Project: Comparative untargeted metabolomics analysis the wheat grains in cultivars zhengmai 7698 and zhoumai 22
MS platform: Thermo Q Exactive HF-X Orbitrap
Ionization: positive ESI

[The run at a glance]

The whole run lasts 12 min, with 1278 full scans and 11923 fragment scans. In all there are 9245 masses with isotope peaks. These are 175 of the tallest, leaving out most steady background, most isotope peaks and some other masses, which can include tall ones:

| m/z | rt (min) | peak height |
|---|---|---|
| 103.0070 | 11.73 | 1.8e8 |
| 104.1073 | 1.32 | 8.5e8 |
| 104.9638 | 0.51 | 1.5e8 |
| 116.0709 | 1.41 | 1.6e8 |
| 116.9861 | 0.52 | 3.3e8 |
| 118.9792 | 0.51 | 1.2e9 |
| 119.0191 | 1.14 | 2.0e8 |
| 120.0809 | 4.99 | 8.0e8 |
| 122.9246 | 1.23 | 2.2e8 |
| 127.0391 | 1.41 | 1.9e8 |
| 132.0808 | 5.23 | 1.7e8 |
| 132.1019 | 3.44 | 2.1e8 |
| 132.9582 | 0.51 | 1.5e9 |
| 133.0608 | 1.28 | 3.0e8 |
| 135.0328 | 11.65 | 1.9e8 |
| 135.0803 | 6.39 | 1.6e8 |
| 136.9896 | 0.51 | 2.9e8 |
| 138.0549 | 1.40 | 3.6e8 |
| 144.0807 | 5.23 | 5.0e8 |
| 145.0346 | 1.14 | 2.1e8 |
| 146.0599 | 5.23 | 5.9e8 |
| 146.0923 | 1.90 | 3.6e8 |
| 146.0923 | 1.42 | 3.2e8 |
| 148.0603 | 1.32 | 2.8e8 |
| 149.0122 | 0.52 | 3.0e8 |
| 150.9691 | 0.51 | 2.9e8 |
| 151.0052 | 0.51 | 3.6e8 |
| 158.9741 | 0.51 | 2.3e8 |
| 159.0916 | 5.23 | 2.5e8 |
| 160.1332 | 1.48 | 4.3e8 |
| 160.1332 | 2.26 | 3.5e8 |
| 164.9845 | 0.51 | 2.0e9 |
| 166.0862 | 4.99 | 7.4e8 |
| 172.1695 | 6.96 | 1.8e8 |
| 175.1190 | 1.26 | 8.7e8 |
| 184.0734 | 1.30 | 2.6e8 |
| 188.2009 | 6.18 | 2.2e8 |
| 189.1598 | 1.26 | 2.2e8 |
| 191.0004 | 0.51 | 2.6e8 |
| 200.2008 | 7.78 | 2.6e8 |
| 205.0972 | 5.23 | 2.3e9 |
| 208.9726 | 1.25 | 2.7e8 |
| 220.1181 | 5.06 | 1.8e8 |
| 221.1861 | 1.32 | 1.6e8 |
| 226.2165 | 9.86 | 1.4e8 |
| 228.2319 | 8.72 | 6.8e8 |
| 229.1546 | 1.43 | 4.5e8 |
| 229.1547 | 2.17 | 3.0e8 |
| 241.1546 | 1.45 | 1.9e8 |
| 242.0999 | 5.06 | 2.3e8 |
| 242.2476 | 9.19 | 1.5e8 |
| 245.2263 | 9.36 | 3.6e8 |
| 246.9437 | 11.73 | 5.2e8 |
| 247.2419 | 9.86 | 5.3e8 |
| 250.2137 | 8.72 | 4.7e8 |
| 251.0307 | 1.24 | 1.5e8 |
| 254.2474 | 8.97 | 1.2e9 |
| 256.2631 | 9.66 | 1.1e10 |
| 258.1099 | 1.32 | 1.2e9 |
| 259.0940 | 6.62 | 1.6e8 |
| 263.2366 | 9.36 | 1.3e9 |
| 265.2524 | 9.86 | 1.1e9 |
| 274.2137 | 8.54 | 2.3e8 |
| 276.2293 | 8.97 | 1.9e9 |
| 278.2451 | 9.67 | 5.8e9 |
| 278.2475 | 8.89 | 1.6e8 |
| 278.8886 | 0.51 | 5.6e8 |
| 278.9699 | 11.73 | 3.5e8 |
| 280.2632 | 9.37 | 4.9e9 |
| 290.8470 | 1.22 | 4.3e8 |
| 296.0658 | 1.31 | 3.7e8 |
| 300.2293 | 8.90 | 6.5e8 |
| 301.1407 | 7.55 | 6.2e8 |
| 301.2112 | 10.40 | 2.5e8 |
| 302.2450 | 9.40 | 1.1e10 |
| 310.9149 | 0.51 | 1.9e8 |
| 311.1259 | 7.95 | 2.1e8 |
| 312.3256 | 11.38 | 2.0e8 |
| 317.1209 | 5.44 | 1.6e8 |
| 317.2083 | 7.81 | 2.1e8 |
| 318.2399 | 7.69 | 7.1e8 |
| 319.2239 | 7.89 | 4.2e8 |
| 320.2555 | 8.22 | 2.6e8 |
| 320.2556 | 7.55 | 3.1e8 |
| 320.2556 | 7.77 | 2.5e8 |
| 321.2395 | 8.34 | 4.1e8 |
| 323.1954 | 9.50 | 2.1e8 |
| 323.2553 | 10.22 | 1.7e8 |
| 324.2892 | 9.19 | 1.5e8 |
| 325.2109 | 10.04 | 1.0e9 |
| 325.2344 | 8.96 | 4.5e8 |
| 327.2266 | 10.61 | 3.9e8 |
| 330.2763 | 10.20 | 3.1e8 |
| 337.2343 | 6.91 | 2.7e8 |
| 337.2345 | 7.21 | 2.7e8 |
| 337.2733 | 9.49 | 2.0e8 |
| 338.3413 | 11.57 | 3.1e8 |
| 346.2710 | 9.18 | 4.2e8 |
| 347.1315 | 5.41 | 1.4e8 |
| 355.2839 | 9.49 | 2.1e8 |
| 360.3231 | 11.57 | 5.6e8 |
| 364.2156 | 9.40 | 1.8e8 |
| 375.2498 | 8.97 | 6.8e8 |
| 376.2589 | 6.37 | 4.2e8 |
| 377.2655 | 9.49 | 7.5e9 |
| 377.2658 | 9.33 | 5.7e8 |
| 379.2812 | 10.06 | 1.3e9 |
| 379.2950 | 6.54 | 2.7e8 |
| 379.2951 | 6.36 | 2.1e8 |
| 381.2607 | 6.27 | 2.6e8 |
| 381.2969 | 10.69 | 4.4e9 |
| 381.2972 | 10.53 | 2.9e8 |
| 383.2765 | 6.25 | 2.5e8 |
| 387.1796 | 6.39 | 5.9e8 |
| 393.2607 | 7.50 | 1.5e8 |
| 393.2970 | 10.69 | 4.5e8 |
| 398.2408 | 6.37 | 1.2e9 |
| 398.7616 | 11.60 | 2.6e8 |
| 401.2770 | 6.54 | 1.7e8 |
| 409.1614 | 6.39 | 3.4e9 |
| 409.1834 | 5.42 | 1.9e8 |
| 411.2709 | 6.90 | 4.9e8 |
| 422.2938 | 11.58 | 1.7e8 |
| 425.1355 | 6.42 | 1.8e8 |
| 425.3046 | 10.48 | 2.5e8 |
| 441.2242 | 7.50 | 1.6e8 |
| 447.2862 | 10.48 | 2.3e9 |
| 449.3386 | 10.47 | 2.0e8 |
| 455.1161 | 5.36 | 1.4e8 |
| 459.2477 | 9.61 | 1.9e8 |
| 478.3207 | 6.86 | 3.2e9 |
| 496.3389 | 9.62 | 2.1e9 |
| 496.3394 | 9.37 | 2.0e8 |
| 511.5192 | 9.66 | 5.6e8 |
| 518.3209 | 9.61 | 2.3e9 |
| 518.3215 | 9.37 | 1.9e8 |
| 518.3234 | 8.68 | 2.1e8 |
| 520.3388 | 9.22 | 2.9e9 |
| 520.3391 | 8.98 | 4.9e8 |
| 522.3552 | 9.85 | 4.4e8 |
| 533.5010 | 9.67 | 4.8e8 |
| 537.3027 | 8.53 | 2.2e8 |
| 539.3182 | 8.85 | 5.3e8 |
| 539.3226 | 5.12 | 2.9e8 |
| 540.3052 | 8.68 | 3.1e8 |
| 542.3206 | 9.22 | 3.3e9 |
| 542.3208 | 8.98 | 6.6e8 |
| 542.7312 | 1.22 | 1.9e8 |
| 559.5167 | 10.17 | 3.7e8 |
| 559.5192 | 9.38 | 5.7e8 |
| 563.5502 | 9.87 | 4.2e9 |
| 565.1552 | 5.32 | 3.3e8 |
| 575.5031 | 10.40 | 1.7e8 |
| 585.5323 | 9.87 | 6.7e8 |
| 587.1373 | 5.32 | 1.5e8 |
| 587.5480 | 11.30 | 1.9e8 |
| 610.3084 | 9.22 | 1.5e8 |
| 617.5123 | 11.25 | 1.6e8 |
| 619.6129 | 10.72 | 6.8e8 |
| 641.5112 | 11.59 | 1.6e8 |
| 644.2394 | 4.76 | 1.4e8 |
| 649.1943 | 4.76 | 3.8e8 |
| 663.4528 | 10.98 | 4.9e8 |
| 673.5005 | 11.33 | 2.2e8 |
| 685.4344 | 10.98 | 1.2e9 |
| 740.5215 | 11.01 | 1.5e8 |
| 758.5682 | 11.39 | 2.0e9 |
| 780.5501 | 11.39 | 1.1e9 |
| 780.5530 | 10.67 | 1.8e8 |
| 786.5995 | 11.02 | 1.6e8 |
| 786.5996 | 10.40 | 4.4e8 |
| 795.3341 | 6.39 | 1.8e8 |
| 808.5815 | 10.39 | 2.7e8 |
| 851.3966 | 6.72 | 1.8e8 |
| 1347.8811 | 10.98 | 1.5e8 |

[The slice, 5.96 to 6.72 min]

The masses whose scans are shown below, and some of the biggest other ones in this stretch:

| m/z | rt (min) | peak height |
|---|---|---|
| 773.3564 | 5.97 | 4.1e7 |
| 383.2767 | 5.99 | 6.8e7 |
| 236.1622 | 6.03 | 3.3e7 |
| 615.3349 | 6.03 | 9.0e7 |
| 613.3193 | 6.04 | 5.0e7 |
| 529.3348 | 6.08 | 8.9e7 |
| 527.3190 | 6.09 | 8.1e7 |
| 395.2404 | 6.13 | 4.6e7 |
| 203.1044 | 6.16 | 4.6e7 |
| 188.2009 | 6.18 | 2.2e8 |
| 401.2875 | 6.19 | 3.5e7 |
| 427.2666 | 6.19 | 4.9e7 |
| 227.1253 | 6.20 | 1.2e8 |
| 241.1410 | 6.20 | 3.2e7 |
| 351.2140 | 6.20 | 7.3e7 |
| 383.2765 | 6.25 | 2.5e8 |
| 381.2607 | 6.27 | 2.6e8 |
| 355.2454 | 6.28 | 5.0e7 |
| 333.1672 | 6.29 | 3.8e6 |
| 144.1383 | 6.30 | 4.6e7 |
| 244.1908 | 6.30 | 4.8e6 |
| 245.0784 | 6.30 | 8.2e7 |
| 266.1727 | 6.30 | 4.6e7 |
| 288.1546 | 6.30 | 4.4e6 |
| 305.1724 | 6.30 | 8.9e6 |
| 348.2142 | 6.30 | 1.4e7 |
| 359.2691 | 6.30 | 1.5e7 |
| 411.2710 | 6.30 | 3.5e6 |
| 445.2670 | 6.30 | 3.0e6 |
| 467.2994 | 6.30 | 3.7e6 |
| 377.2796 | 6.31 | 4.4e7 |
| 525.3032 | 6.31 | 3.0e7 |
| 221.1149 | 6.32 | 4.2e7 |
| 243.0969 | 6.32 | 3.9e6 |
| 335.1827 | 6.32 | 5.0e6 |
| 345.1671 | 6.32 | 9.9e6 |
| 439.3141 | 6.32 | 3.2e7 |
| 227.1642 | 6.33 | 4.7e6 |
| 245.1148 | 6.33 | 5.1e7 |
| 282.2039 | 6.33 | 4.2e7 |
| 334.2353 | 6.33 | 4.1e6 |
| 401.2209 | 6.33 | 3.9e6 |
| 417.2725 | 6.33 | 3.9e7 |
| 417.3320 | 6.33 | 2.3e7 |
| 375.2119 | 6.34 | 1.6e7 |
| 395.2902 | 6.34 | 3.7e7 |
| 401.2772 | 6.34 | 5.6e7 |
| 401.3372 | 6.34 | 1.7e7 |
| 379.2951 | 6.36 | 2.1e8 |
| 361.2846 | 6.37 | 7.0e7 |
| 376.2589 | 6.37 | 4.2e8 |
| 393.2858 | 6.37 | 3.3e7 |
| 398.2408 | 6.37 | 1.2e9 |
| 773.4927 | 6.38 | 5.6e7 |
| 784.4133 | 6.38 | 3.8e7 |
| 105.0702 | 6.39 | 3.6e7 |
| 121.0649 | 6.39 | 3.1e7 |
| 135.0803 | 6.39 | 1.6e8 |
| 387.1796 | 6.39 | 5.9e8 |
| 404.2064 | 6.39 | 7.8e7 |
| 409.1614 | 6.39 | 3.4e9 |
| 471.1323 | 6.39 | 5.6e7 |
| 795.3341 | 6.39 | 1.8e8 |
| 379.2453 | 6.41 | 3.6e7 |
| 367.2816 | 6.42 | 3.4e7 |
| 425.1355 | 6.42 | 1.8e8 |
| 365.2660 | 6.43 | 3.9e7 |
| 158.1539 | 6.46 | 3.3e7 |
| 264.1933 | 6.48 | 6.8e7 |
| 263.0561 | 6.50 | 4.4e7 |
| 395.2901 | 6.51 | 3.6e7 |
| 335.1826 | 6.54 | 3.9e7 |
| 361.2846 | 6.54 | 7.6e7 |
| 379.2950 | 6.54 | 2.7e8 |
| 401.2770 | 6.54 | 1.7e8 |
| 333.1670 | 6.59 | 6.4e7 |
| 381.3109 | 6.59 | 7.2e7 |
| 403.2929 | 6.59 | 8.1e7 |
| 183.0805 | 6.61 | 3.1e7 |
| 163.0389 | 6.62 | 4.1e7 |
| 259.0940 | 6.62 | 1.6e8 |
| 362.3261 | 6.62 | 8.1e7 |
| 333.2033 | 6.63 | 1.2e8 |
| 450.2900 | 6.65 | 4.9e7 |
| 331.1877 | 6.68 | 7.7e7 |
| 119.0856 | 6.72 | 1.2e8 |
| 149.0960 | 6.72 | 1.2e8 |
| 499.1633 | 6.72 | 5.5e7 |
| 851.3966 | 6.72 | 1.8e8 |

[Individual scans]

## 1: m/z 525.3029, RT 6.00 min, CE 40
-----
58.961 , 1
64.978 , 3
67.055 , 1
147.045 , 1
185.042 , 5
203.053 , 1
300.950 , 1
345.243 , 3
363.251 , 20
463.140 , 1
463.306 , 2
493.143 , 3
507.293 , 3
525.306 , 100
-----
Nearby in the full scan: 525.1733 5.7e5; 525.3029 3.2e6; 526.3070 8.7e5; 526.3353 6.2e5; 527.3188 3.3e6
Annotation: C26H46NaO9+; most likely C26H46O9 as [M+Na]+. No structure assigned. Estimated probability 0.94.
Fragment ions: 525.306 C26H46NaO9+ (precursor); 507.293 C26H44NaO8+; 463.306 C25H44NaO6+; 363.251 C20H36NaO4+; 203.053 C6H12NaO6+; 185.042 C6H10NaO5+; 147.045 C9H7O2+; 67.055 C5H7+

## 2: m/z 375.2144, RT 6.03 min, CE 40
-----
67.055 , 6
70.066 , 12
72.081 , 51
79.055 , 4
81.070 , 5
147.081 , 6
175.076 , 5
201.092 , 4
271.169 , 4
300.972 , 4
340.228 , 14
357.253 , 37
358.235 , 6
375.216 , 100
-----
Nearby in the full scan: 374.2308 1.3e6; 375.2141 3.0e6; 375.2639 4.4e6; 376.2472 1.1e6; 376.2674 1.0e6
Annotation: By mass alone: 81.070 C6H9+, 79.055 C6H7+, 72.081 C4H10N+, 70.066 C4H8N+, 67.055 C5H7+. The spectrum may be mixed.

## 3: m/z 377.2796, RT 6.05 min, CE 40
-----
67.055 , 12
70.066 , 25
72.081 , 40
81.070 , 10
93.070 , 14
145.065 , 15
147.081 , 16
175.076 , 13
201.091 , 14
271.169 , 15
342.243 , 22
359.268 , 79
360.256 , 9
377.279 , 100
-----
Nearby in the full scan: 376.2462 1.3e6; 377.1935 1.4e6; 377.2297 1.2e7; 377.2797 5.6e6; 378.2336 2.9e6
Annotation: C22H37N2O3+; most likely C22H36N2O3 as [M+H]+. No structure assigned. Estimated probability 0.79. The spectrum may be mixed.
Fragment ions: 377.279 C22H37N2O3+ (precursor); 359.268 C22H35N2O2+; 342.243 C22H32NO2+; 201.091 C13H13O2+; 175.076 C11H11O2+; 147.081 C10H11O+; 145.065 C10H9O+; 93.070 C7H9+; 81.070 C6H9+; 72.081 C4H10N+; 70.066 C4H8N+; 67.055 C5H7+

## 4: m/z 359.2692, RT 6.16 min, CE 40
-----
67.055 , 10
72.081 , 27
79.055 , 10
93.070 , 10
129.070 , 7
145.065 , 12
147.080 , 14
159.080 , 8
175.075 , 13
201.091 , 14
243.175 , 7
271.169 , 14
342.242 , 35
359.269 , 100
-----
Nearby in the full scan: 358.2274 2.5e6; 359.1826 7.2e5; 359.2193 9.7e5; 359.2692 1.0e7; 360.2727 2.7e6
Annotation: Comes out with scan 3, and the two masses fit one molecule, C22H36N2O3, as [M+H]+ there and [M+H-H2O]+ here. That would make the ion C22H35N2O2+.
Fragment ions: 359.269 C22H35N2O2+ (precursor); 342.242 C22H32NO2+; 271.169 C18H23O2+; 243.175 C17H23O+; 201.091 C13H13O2+; 175.075 C11H11O2+; 159.080 C11H11O+; 147.080 C10H11O+; 145.065 C10H9O+; 129.070 C10H9+; 93.070 C7H9+; 79.055 C6H7+; 72.081 C4H10N+; 67.055 C5H7+

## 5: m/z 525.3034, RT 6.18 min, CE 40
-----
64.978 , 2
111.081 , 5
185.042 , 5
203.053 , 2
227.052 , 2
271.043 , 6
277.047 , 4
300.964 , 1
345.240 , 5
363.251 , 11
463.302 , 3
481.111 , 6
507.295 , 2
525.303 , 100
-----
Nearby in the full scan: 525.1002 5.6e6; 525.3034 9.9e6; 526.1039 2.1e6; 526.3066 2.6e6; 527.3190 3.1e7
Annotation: C26H46NaO9+; most likely C26H46O9 as [M+Na]+. No structure assigned. Estimated probability 0.96.
Fragment ions: 525.303 C26H46NaO9+ (precursor); 507.295 C26H44NaO8+; 463.302 C25H44NaO6+; 363.251 C20H36NaO4+; 345.240 C20H34NaO3+; 271.043 C9H12NaO8+; 227.052 C8H12NaO6+; 203.053 C6H12NaO6+; 185.042 C6H10NaO5+; 111.081 C7H11O+

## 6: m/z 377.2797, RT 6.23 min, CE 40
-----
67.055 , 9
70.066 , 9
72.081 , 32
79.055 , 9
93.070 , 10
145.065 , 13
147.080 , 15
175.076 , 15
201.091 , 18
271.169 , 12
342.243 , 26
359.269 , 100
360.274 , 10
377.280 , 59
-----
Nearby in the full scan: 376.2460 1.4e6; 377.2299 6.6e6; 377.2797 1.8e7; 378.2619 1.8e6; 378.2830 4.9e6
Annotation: Composition C22H37N2O3+; not identified further. Estimated probability 0.99.
Fragment ions: 377.280 C22H37N2O3+ (precursor); 359.269 C22H35N2O2+; 342.243 C22H32NO2+; 201.091 C13H13O2+; 175.076 C11H11O2+; 147.080 C10H11O+; 145.065 C10H9O+; 93.070 C7H9+; 79.055 C6H7+; 72.081 C4H10N+; 70.066 C4H8N+; 67.055 C5H7+

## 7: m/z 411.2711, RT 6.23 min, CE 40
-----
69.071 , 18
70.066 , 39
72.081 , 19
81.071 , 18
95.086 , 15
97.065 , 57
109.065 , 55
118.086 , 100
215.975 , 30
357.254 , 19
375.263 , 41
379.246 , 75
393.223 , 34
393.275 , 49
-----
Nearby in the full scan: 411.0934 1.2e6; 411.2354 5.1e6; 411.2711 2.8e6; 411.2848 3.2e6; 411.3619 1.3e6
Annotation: Precursor loses CH4O to 379.246. By mass alone: 118.086 C5H12NO2+, 109.065 C7H9O+, 97.065 C6H9O+, 95.086 C7H11+, 81.071 C6H9+, 72.081 C4H10N+, 70.066 C4H8N+, 69.071 C5H9+. The spectrum may be mixed.

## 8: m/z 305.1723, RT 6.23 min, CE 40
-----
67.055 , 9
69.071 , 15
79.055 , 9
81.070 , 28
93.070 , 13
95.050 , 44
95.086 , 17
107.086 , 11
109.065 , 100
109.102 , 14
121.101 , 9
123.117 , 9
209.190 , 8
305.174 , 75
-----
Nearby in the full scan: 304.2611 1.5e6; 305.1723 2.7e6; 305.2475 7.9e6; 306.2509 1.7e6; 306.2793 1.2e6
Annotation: C16H26NaO4+; most likely C16H26O4 as [M+Na]+. No structure assigned. Estimated probability 0.77. The spectrum may be mixed.
Fragment ions: 305.174 C16H26NaO4+ (precursor); 209.190 C14H25O+; 123.117 C9H15+; 121.101 C9H13+; 109.102 C8H13+; 109.065 C7H9O+; 107.086 C8H11+; 95.086 C7H11+; 95.050 C6H7O+; 93.070 C7H9+; 81.070 C6H9+; 79.055 C6H7+; 69.071 C5H9+; 67.055 C5H7+

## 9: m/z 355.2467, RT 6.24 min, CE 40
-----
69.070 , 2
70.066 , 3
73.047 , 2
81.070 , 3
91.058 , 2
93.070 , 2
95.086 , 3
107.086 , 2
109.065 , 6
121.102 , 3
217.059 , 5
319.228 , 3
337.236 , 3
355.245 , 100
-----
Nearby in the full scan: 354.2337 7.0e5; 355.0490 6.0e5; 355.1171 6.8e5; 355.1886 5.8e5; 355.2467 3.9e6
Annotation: Precursor loses H2O to 337.236. By mass alone: 121.102 C9H13+, 109.065 C7H9O+, 107.086 C8H11+, 95.086 C7H11+, 93.070 C7H9+, 81.070 C6H9+, 70.066 C4H8N+, 69.070 C5H9+.

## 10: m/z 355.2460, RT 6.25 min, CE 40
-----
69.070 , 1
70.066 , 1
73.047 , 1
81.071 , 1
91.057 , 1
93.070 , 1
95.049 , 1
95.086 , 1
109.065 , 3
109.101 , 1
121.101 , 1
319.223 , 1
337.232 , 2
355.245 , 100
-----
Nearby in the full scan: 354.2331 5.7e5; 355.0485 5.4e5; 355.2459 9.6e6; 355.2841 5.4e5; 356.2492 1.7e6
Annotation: By mass alone: 121.101 C9H13+, 109.101 C8H13+, 109.065 C7H9O+, 95.086 C7H11+, 95.049 C6H7O+, 93.070 C7H9+, 81.071 C6H9+, 70.066 C4H8N+, 69.070 C5H9+.

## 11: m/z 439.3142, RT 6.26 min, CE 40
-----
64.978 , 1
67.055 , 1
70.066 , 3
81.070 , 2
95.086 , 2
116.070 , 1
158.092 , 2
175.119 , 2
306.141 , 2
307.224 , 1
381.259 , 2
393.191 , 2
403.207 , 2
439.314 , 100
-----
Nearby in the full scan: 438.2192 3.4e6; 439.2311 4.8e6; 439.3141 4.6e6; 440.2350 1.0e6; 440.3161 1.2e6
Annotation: By mass alone: 158.092 C6H12N3O2+, 116.070 C5H10NO2+, 95.086 C7H11+, 81.070 C6H9+, 70.066 C4H8N+, 67.055 C5H7+. The spectrum may be mixed.

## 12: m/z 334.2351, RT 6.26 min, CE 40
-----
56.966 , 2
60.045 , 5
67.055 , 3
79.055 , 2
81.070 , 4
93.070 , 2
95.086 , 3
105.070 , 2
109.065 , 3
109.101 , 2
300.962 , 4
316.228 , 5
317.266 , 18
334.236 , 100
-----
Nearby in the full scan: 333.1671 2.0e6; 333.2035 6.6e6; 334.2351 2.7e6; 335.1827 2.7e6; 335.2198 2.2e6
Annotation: By mass alone: 109.101 C8H13+, 109.065 C7H9O+, 105.070 C8H9+, 95.086 C7H11+, 93.070 C7H9+, 81.070 C6H9+, 79.055 C6H7+, 67.055 C5H7+, 60.045 C2H6NO+.

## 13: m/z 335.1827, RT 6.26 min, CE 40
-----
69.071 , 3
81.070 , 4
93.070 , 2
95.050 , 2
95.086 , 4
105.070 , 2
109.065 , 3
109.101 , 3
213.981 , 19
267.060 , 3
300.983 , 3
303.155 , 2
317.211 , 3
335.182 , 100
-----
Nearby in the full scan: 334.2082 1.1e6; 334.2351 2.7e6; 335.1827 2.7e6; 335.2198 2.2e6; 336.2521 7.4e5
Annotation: Best ion formula, uncertain: C17H28NaO5+. The call may need more than this one scan. The spectrum may be mixed.

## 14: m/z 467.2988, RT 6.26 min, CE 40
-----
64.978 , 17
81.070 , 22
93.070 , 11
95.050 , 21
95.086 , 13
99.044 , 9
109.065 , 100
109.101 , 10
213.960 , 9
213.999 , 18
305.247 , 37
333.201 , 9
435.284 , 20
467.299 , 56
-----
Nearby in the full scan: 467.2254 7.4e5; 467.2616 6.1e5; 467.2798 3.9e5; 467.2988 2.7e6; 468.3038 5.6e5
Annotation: Precursor loses C6H10O5 to 305.247. By mass alone: 109.101 C8H13+, 109.065 C7H9O+, 99.044 C5H7O2+, 95.086 C7H11+, 95.050 C6H7O+, 93.070 C7H9+, 81.070 C6H9+.

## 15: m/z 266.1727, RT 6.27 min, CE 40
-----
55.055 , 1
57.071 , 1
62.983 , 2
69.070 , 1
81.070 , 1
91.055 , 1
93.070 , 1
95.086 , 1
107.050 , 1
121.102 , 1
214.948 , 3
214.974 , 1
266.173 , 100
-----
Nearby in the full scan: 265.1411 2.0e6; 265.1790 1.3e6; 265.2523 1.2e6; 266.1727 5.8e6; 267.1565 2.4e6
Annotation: Composition C13H25NNaO3+; not identified further. This ion alone may not settle the call.

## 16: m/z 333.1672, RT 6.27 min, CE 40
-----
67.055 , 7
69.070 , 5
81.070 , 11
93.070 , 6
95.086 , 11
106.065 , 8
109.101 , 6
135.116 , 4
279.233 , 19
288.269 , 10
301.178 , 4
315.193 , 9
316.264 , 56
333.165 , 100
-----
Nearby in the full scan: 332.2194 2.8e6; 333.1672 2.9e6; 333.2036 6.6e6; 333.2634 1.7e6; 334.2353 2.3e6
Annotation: C17H26NaO5+; most likely C17H26O5 as [M+Na]+. No structure assigned. The spectrum may be mixed.

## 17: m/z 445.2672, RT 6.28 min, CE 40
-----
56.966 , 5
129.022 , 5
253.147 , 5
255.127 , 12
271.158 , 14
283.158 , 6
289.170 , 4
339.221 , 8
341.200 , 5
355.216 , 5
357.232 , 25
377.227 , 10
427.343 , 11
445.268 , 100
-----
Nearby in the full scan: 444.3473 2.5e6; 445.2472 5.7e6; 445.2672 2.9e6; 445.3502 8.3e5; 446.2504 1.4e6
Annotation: Best ion formula, uncertain: C23H38N2NaO5+. This ion alone may not settle the call. The spectrum may be mixed.

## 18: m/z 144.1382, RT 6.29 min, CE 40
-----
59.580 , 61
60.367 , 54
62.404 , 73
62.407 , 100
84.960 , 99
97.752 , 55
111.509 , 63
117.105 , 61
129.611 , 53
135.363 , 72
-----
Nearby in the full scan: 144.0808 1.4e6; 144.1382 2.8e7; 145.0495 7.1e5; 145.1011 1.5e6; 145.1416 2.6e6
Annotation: Best ion formula, uncertain: C8H18NO+. This scan alone may not settle the call. Much of the strong signal is not assigned to this ion.

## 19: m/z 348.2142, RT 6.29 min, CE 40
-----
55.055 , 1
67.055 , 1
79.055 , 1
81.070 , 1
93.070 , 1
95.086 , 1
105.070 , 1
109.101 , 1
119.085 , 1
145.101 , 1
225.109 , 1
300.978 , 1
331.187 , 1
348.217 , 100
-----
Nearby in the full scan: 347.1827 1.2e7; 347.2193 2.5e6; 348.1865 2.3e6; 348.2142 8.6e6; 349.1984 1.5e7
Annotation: Composition C18H31NNaO4+; not identified further. This ion alone may not settle the call. Estimated probability 0.95.
Fragment ions: 348.217 C18H31NNaO4+ (precursor); 225.109 C10H18NaO4+; 145.101 C11H13+; 119.085 C9H11+; 109.101 C8H13+; 105.070 C8H9+; 95.086 C7H11+; 93.070 C7H9+; 81.070 C6H9+; 79.055 C6H7+; 67.055 C5H7+; 55.055 C4H7+

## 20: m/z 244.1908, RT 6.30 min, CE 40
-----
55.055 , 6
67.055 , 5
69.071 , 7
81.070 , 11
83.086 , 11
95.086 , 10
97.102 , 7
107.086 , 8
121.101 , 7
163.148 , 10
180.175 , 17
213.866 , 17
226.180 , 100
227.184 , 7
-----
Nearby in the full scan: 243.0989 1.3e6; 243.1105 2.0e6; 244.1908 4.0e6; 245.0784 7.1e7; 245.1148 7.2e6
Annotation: Comes out with scan 15, and the two masses fit one molecule, C13H25NO3, as [M+Na]+ there and [M+H]+ here. The ion is then C13H26NO3+.
Ranked candidates for C13H25NO3 [M+H]+: 13-amino-13-oxotridecanoic acid, NC(=O)CCCCCCCCCCCC(=O)O (in silico), p=0.21; not listed, p=0.79
Fragment ions: 226.180 C13H24NO2+; 180.175 C12H22N+; 163.148 C12H19+; 121.101 C9H13+; 107.086 C8H11+; 97.102 C7H13+; 95.086 C7H11+; 83.086 C6H11+; 81.070 C6H9+; 69.071 C5H9+; 67.055 C5H7+; 55.055 C4H7+

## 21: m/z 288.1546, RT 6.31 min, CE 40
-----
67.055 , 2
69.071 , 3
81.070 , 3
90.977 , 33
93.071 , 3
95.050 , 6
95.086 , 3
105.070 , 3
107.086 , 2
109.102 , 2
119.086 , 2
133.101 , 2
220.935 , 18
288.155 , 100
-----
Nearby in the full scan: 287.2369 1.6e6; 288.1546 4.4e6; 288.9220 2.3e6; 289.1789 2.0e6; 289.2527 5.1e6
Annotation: Elutes with scan 20, and the two masses fit one molecule, C13H25NO3, as [M+H]+ there and [M+2Na-H]+ here. Without that clue: By mass alone: 133.101 C10H13+, 119.086 C9H11+, 109.102 C8H13+, 107.086 C8H11+, 105.070 C8H9+, 95.086 C7H11+, 95.050 C6H7O+, 93.071 C7H9+, 81.070 C6H9+, 69.071 C5H9+, 67.055 C5H7+.

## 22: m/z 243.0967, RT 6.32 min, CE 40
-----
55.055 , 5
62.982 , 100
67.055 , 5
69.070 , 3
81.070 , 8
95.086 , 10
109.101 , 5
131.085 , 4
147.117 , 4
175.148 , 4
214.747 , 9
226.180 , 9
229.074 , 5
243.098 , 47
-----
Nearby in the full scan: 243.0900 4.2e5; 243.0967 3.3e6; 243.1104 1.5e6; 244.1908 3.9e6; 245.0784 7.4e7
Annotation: By mass alone: 81.070 C6H9+, 67.055 C5H7+. The spectrum may be mixed.

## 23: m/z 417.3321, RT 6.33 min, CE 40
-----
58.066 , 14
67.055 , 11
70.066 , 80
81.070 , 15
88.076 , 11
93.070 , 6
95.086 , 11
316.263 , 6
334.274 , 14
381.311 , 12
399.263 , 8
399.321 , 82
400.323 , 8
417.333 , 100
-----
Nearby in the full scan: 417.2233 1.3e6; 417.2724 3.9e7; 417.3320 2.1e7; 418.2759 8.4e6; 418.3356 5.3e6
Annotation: Best ion formula, uncertain: C22H45N2O5+. This ion alone may not settle the call. Estimated probability 0.67. The spectrum may be mixed.
Fragment ions: 417.333 C22H45N2O5+ (precursor); 399.321 C22H43N2O4+; 381.311 C22H41N2O3+; 334.274 C21H36NO2+; 316.263 C21H34NO+; 95.086 C7H11+; 93.070 C7H9+; 88.076 C4H10NO+; 81.070 C6H9+; 70.066 C4H8N+; 67.055 C5H7+; 58.066 C3H8N+

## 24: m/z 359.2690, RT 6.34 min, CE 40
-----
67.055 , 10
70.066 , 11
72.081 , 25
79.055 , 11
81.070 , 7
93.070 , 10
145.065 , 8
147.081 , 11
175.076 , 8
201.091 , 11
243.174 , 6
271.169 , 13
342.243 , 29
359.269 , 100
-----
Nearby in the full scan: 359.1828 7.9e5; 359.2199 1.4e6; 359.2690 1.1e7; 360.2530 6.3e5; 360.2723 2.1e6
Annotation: This mass peaks at the same time as that of scan 3, and the two masses fit one molecule, C22H36N2O3, as [M+H]+ there and [M+H-H2O]+ here. The ion is then C22H35N2O2+.
Fragment ions: 359.269 C22H35N2O2+ (precursor); 342.243 C22H32NO2+; 271.169 C18H23O2+; 243.174 C17H23O+; 201.091 C13H13O2+; 175.076 C11H11O2+; 147.081 C10H11O+; 145.065 C10H9O+; 93.070 C7H9+; 81.070 C6H9+; 79.055 C6H7+; 72.081 C4H10N+; 70.066 C4H8N+; 67.055 C5H7+

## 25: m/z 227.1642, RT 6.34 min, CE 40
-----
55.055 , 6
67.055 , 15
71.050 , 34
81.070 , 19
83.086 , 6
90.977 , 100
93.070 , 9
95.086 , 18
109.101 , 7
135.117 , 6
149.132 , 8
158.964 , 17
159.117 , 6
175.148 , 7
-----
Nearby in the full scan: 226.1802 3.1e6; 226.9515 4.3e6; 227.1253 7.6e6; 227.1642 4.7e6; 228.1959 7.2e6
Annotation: Composition C13H23O3+; not identified further. This ion alone may not settle the call. The spectrum may be mixed.

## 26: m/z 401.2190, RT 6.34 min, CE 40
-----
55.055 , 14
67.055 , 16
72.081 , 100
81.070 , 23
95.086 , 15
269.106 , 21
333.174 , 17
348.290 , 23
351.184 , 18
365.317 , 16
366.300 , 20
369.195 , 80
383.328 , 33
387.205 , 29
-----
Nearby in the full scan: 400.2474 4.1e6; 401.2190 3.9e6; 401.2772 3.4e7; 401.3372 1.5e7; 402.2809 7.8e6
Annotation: Precursor loses CH4O to 369.195. By mass alone: 95.086 C7H11+, 81.070 C6H9+, 72.081 C4H10N+, 67.055 C5H7+, 55.055 C4H7+. The spectrum may be mixed.

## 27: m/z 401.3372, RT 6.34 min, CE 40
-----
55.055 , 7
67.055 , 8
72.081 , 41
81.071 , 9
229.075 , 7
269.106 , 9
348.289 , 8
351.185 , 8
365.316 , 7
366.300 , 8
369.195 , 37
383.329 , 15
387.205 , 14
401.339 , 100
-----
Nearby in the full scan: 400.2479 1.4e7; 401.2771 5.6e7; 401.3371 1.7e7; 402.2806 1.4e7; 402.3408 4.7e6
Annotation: C22H45N2O4+; most likely C22H44N2O4 as [M+H]+. No structure assigned. This scan alone may not settle the call. Estimated probability 0.90. The spectrum may be mixed.
Fragment ions: 401.339 C22H45N2O4+ (precursor); 383.329 C22H43N2O3+; 366.300 C22H40NO3+; 365.316 C22H41N2O2+; 348.289 C22H38NO2+; 81.071 C6H9+; 72.081 C4H10N+; 67.055 C5H7+; 55.055 C4H7+

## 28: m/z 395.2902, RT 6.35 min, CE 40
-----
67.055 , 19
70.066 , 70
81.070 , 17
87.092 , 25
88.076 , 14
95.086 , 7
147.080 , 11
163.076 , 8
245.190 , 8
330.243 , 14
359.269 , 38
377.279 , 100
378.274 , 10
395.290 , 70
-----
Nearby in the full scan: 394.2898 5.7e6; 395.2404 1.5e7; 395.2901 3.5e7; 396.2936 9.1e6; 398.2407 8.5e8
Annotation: Composition C22H39N2O4+; not identified further. Estimated probability 0.99.
Fragment ions: 395.290 C22H39N2O4+ (precursor); 377.279 C22H37N2O3+; 359.269 C22H35N2O2+; 330.243 C21H32NO2+; 245.190 C17H25O+; 163.076 C10H11O2+; 147.080 C10H11O+; 95.086 C7H11+; 88.076 C4H10NO+; 87.092 C4H11N2+; 81.070 C6H9+; 70.066 C4H8N+; 67.055 C5H7+

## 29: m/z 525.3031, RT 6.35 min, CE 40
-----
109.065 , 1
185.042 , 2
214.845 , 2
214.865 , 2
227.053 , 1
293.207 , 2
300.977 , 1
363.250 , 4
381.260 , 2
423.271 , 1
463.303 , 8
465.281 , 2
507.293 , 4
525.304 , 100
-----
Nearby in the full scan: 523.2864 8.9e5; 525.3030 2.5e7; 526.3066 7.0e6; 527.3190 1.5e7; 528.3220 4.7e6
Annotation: C26H46NaO9+; most likely C26H46O9 as [M+Na]+. No structure assigned. Estimated probability 0.97.
Fragment ions: 525.304 C26H46NaO9+ (precursor); 507.293 C26H44NaO8+; 465.281 C24H42NaO7+; 463.303 C25H44NaO6+; 423.271 C22H40NaO6+; 363.250 C20H36NaO4+; 227.053 C8H12NaO6+; 185.042 C6H10NaO5+; 109.065 C7H9O+

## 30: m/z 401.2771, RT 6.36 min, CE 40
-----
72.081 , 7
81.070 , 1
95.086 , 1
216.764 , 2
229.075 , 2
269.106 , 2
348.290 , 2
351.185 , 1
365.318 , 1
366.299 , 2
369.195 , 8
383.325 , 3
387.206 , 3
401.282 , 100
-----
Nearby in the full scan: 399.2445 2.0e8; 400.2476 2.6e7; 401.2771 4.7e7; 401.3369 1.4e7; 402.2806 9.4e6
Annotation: By mass alone: 95.086 C7H11+, 81.070 C6H9+, 72.081 C4H10N+.

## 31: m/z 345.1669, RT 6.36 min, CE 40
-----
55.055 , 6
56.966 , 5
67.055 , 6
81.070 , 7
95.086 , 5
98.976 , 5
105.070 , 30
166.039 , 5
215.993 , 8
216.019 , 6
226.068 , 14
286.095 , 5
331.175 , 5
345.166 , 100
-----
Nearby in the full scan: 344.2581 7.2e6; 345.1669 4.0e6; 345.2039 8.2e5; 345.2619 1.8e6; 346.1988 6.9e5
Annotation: C18H26NaO5+; most likely C18H26O5 as [M+Na]+. No structure assigned. Estimated probability 0.76.
Fragment ions: 345.166 C18H26NaO5+ (precursor); 105.070 C8H9+; 95.086 C7H11+; 81.070 C6H9+; 67.055 C5H7+; 55.055 C4H7+

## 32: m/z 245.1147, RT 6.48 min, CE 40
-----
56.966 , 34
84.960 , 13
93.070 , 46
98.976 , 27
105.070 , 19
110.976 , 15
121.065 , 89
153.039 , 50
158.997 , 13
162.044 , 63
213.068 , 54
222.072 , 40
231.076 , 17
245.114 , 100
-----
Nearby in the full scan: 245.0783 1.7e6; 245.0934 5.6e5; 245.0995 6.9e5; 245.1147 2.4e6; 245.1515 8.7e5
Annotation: By mass alone: 121.065 C8H9O+, 105.070 C8H9+, 93.070 C7H9+. The spectrum may be mixed.

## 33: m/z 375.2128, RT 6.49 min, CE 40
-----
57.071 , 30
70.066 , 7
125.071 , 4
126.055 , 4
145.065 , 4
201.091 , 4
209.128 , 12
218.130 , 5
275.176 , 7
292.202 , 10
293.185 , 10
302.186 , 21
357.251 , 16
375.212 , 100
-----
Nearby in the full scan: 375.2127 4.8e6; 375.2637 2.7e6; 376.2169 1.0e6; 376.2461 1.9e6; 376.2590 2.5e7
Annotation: By mass alone: 70.066 C4H8N+, 57.071 C4H9+.

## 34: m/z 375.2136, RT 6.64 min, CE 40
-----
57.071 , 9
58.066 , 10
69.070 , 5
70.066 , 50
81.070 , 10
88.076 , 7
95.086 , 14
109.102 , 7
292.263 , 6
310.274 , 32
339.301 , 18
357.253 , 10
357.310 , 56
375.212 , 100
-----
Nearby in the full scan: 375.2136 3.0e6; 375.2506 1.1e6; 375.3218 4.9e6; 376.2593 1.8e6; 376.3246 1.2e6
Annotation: By mass alone: 109.102 C8H13+, 95.086 C7H11+, 88.076 C4H10NO+, 81.070 C6H9+, 70.066 C4H8N+, 69.070 C5H9+, 58.066 C3H8N+, 57.071 C4H9+. The spectrum may be mixed.

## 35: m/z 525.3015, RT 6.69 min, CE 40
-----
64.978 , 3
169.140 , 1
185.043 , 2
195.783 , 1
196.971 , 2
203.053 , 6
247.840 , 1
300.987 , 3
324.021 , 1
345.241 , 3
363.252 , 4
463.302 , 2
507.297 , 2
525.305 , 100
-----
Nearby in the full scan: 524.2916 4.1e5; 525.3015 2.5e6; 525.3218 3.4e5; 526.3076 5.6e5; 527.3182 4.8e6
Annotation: C26H46NaO9+; most likely C26H46O9 as [M+Na]+. No structure assigned. Estimated probability 0.90.
Fragment ions: 525.305 C26H46NaO9+ (precursor); 463.302 C25H44NaO6+; 363.252 C20H36NaO4+; 345.241 C20H34NaO3+; 203.053 C6H12NaO6+; 185.043 C6H10NaO5+

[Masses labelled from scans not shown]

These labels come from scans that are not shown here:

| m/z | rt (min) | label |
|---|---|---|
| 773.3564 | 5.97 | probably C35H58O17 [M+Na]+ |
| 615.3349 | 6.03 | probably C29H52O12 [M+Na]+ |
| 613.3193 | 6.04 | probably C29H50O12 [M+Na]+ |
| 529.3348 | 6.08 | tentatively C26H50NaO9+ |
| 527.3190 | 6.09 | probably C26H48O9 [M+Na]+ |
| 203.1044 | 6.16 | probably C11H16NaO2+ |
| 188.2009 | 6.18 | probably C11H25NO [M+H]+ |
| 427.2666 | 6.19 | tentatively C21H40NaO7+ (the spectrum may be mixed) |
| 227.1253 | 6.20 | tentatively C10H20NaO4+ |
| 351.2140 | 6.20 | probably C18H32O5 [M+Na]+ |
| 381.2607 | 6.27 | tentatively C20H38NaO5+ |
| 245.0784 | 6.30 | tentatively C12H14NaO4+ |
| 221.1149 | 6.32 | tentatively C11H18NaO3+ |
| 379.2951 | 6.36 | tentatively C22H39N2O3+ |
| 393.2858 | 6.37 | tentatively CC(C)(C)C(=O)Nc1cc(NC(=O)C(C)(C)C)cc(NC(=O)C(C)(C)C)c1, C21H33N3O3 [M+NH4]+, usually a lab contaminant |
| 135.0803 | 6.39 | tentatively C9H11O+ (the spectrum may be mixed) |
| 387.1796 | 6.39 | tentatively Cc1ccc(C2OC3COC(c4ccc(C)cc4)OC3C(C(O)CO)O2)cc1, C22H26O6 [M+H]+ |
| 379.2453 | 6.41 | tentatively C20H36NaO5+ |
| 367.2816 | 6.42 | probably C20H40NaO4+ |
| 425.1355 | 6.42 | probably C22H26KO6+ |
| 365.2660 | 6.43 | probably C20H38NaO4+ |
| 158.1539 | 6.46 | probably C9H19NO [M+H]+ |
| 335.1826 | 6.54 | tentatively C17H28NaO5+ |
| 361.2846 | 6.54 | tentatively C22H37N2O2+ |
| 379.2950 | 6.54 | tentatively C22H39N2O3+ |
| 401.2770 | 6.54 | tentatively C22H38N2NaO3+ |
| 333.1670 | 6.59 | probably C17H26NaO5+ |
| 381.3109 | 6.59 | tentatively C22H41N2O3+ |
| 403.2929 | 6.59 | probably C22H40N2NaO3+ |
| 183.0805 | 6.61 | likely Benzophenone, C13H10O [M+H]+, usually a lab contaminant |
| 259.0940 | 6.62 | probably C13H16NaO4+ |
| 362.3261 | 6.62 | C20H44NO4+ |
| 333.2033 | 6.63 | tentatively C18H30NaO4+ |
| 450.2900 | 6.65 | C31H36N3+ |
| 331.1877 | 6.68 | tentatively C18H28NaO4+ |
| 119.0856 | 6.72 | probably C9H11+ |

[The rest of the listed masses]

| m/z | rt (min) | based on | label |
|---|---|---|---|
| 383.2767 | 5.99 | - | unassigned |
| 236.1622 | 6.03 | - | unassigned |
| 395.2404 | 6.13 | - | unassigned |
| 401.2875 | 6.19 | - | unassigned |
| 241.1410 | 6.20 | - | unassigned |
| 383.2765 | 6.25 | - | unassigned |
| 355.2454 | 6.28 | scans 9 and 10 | unassigned |
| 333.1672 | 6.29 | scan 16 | probably C17H26O5 [M+Na]+ (the spectrum may be mixed) |
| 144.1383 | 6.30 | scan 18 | tentatively C8H18NO+ (the spectrum may be mixed) |
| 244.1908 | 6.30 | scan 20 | probably C13H25NO3 [M+H]+ |
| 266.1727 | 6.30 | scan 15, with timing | probably [M+Na]+ of the molecule that gives 244.1908 (C13H25NO3) |
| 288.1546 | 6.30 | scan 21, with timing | probably [M+2Na-H]+ of the molecule that gives 244.1908 (C13H25NO3) |
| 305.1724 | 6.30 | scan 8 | probably C16H26O4 [M+Na]+ (the spectrum may be mixed) |
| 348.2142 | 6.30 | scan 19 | probably C18H31NNaO4+ |
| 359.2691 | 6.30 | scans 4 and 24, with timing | probably [M+H-H2O]+ of the molecule that gives 377.2796 (C22H36N2O3) |
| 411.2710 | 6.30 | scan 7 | unassigned |
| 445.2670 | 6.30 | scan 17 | tentatively C23H38N2NaO5+ (the spectrum may be mixed) |
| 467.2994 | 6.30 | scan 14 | unassigned |
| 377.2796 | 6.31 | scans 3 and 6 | probably C22H36N2O3 [M+H]+ (the spectrum may be mixed) |
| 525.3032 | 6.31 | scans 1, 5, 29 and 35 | probably C26H46O9 [M+Na]+ |
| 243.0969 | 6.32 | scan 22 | unassigned |
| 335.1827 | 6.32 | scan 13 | tentatively C17H28NaO5+ (the spectrum may be mixed) |
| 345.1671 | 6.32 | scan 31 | probably C18H26O5 [M+Na]+ |
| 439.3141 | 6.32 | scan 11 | unassigned |
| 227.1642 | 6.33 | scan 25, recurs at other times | probably C13H23O3+ (the spectrum may be mixed) (perhaps background, or a peak's tail) |
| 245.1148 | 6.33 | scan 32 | unassigned |
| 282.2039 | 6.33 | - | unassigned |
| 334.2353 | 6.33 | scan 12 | unassigned |
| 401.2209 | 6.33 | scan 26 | unassigned |
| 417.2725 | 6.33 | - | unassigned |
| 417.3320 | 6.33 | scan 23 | tentatively C22H45N2O5+ (the spectrum may be mixed) |
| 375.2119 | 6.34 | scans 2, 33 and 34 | unassigned |
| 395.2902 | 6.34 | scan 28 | C22H39N2O4+ |
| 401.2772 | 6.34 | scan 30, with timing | probably [M+Na]+ of the molecule that gives 379.2951 (tentatively C22H38N2O3) |
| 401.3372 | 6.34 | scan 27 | probably C22H44N2O4 [M+H]+ (the spectrum may be mixed) |
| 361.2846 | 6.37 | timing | probably [M+H-H2O]+ of the molecule that gives 379.2951 (tentatively C22H38N2O3) |
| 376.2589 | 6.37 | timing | probably [M+H]+ of the molecule that gives 393.2858 (C21H33N3O3), usually a lab contaminant |
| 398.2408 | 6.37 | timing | probably [M+Na]+ of the molecule that gives 393.2858 (C21H33N3O3), usually a lab contaminant |
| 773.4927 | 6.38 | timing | probably [2M+Na]+ of the molecule that gives 393.2858 (C21H33N3O3), usually a lab contaminant |
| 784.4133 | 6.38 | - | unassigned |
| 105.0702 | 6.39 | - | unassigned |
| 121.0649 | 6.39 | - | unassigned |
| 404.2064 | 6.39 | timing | probably [M+NH4]+ of the molecule that gives 387.1796 (C22H26O6) |
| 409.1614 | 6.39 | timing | probably [M+Na]+ of the molecule that gives 387.1796 (C22H26O6) |
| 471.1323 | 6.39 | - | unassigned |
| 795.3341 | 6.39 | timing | probably [2M+Na]+ of the molecule that gives 387.1796 (C22H26O6) |
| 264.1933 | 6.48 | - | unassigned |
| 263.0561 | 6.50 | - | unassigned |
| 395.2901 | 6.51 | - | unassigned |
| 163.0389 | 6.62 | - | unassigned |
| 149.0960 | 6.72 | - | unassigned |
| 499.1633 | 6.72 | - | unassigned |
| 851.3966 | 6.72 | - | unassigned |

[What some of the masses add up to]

- At 6.30 min, 3 masses probably come from one molecule, C13H25NO3: 244.1908 [M+H]+, 266.1727 [M+Na]+ and 288.1546 [M+2Na-H]+.
- At 6.31 min, 2 masses probably come from one molecule, C22H36N2O3: 377.2796 [M+H]+ and 359.2691 [M+H-H2O]+.
- At 6.36 min, 3 masses probably come from one molecule, C22H38N2O3: 379.2951 [M+H]+, 401.2772 [M+Na]+ and 361.2846 [M+H-H2O]+.
- At 6.37 min, 4 masses probably come from one molecule, tentatively CC(C)(C)C(=O)Nc1cc(NC(=O)C(C)(C)C)cc(NC(=O)C(C)(C)C)c1 (C21H33N3O3), usually a lab contaminant: 393.2858 [M+NH4]+, 376.2589 [M+H]+, 398.2408 [M+Na]+ and 773.4927 [2M+Na]+.
- At 6.39 min, 4 masses probably come from one molecule, tentatively Cc1ccc(C2OC3COC(c4ccc(C)cc4)OC3C(C(O)CO)O2)cc1 (C22H26O6): 387.1796 [M+H]+, 409.1614 [M+Na]+, 404.2064 [M+NH4]+ and 795.3341 [2M+Na]+.